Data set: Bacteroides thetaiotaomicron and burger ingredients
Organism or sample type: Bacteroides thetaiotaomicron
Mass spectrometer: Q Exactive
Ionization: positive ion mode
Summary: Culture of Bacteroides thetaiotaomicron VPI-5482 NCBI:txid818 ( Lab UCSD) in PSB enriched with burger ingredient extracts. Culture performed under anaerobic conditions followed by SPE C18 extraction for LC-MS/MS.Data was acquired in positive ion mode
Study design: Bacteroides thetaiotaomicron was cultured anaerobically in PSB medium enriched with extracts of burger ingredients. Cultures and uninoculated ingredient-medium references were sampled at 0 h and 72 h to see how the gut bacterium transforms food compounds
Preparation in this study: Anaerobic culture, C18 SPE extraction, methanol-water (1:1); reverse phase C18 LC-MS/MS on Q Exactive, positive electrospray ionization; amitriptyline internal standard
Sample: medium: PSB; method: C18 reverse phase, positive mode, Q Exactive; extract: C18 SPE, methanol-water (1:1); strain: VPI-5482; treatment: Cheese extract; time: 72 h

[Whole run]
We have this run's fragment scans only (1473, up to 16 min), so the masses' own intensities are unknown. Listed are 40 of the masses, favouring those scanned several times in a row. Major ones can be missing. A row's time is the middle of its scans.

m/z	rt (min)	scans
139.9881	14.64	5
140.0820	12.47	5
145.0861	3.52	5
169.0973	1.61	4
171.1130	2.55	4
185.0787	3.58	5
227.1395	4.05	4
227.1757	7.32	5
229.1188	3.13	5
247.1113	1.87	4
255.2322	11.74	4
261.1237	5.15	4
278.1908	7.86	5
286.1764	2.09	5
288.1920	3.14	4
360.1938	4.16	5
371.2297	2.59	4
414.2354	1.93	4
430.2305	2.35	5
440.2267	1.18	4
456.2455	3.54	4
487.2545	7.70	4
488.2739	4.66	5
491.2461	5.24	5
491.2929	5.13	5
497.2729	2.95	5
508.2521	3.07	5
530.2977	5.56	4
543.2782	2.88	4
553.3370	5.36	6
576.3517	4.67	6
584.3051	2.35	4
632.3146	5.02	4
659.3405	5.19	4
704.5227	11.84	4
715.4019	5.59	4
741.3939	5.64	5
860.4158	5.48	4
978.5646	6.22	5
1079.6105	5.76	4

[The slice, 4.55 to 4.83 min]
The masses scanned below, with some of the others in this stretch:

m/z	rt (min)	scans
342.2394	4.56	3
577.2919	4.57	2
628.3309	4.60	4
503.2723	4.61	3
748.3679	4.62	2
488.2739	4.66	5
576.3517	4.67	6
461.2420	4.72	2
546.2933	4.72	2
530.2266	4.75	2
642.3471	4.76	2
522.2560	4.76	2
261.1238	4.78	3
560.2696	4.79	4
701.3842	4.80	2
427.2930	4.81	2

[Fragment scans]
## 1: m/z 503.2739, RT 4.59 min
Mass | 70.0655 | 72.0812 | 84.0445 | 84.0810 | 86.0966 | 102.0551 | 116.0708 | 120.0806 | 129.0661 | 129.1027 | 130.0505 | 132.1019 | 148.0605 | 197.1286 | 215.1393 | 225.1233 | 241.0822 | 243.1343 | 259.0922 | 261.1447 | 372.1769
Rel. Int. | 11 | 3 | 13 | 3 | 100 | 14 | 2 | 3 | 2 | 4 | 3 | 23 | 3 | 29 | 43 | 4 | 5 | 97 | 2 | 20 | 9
Tentatively CC(C)CC(N)C(=O)NC(CCC(=O)O)C(=O)NC(CCC(=O)O)C(=O)NC(CC(C)C)C(=O)O or a related isomer (C22H38N4O9, [M+H]+). Estimated probability 0.52.
Candidates for C22H38N4O9 [M+H]+, with the chance of each: CC(C)CC(N)C(=O)NC(CCC(=O)O)C(=O)NC(CCC(=O)O)C(=O)NC(CC(C)C)C(=O)O: 34%; none of these: 66%

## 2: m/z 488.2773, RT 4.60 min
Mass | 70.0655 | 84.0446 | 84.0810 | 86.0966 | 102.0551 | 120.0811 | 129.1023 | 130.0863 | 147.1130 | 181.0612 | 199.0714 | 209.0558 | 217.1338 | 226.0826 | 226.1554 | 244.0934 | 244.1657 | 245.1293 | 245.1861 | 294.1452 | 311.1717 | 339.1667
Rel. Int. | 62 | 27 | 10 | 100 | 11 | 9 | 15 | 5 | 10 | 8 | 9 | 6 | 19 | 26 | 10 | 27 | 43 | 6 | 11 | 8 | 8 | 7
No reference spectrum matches. No formula scored well. Small ions: 129.1023 C6H13N2O+, 102.0551 C4H8NO2+, 86.0966 C5H12N+, 84.0446 C4H6NO+, 70.0655 C4H8N+. Often a marker: 86.0966 (leucine or isoleucine immonium), 84.0446 (glutamate or glutamine fragment), 70.0655 (proline immonium); isomers are possible.

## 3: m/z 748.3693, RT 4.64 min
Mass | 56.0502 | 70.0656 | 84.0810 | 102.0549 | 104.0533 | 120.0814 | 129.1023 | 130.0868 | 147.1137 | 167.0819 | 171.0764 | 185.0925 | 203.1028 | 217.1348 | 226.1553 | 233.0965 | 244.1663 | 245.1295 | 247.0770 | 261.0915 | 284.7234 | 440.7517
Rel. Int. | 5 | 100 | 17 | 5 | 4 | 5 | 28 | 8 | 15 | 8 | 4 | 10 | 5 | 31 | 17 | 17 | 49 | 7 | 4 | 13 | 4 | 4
Likely CSCCC(NC(=O)C(N)CCC(=O)O)C(=O)N1CCCC1C(=O)NC(Cc1ccccc1)C(=O)N1CCCC1C(=O)NC(CCCCN)C(=O)O or a close isomer (C35H53N7O9S, [M+H]+). Estimated probability 0.77.

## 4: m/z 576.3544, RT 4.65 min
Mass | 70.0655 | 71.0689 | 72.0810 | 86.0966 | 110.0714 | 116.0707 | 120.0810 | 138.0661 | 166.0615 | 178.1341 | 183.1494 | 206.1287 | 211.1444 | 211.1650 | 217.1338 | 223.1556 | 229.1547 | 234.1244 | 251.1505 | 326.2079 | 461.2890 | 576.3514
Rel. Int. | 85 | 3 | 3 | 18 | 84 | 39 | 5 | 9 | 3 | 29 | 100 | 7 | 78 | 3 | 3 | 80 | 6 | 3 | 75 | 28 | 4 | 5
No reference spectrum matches. No formula scored well. Small ions: 138.0661 C6H8N3O+, 116.0707 C5H10NO2+, 110.0714 C5H8N3+, 86.0966 C5H12N+, 70.0655 C4H8N+. Often a marker: 110.0714 (histidine immonium), 86.0966 (leucine or isoleucine immonium), 70.0655 (proline immonium); isomers are possible.

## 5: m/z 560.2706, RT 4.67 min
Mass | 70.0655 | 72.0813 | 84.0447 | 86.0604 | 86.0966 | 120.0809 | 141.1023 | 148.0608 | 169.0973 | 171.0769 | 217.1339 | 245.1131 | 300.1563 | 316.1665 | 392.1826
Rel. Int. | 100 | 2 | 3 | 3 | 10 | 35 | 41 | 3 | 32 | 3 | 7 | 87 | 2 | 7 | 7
Likely CC(N)C(=O)N1CCCC1C(=O)NC(Cc1ccccc1)C(=O)N1CCCC1C(=O)NC(CCC(=O)O)C(=O)O or a close isomer (C27H37N5O8, [M+H]+). Estimated probability 0.77.

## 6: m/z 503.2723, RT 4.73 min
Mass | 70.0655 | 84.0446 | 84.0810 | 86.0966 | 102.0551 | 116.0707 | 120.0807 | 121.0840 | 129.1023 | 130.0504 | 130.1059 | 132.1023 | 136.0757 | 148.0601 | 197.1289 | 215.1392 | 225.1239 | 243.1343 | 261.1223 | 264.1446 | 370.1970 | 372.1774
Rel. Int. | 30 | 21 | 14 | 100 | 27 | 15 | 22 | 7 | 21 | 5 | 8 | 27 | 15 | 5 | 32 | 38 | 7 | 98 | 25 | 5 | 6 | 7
Tentatively CC(C)CC(N)C(=O)NC(CCC(=O)O)C(=O)NC(CCC(=O)O)C(=O)NC(CC(C)C)C(=O)O or a related isomer (C22H38N4O9, [M+H]+). Estimated probability 0.52.
Candidates for C22H38N4O9 [M+H]+, with the chance of each: CC(C)CC(N)C(=O)NC(CCC(=O)O)C(=O)NC(CCC(=O)O)C(=O)NC(CC(C)C)C(=O)O: 34%; none of these: 66%

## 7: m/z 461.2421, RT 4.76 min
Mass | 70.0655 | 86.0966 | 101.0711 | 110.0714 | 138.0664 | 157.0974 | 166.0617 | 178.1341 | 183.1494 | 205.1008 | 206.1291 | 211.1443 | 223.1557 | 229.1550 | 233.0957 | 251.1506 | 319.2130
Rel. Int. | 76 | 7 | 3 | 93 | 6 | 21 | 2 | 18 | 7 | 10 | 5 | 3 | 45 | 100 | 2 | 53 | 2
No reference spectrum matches. No formula scored well. Small ions: 157.0974 C7H13N2O2+, 138.0664 C6H8N3O+, 110.0714 C5H8N3+, 86.0966 C5H12N+, 70.0655 C4H8N+. Often a marker: 110.0714 (histidine immonium), 70.0655 (proline immonium); isomers are possible.

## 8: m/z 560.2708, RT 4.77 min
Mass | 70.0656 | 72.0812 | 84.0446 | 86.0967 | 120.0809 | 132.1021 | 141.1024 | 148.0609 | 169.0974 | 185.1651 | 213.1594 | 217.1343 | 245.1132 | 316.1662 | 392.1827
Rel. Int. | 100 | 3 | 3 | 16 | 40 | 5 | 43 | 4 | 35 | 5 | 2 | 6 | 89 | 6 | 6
Likely CC(N)C(=O)N1CCCC1C(=O)NC(Cc1ccccc1)C(=O)N1CCCC1C(=O)NC(CCC(=O)O)C(=O)O or a close isomer (C27H37N5O8, [M+H]+). Estimated probability 0.77.

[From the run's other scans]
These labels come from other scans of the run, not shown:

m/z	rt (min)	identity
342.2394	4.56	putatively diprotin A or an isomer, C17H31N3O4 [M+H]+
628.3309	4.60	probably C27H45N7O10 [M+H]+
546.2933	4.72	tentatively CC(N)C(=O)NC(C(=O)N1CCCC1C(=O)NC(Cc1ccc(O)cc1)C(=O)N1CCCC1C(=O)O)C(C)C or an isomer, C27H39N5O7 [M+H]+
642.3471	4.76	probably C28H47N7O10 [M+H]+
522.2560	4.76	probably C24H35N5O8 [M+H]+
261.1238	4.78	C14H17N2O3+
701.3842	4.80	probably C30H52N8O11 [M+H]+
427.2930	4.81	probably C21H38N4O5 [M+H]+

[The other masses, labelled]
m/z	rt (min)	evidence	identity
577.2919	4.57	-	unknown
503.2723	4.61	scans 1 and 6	tentatively CC(C)CC(N)C(=O)NC(CCC(=O)O)C(=O)NC(CCC(=O)O)C(=O)NC(CC(C)C)C(=O)O or an isomer, C22H38N4O9 [M+H]+
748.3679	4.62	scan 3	likely CSCCC(NC(=O)C(N)CCC(=O)O)C(=O)N1CCCC1C(=O)NC(Cc1ccccc1)C(=O)N1CCCC1C(=O)NC(CCCCN)C(=O)O or an isomer, C35H53N7O9S [M+H]+
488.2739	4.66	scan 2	unknown
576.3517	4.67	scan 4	unknown
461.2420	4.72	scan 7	unknown
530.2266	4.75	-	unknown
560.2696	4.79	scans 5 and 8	likely CC(N)C(=O)N1CCCC1C(=O)NC(Cc1ccccc1)C(=O)N1CCCC1C(=O)NC(CCC(=O)O)C(=O)O or an isomer, C27H37N5O8 [M+H]+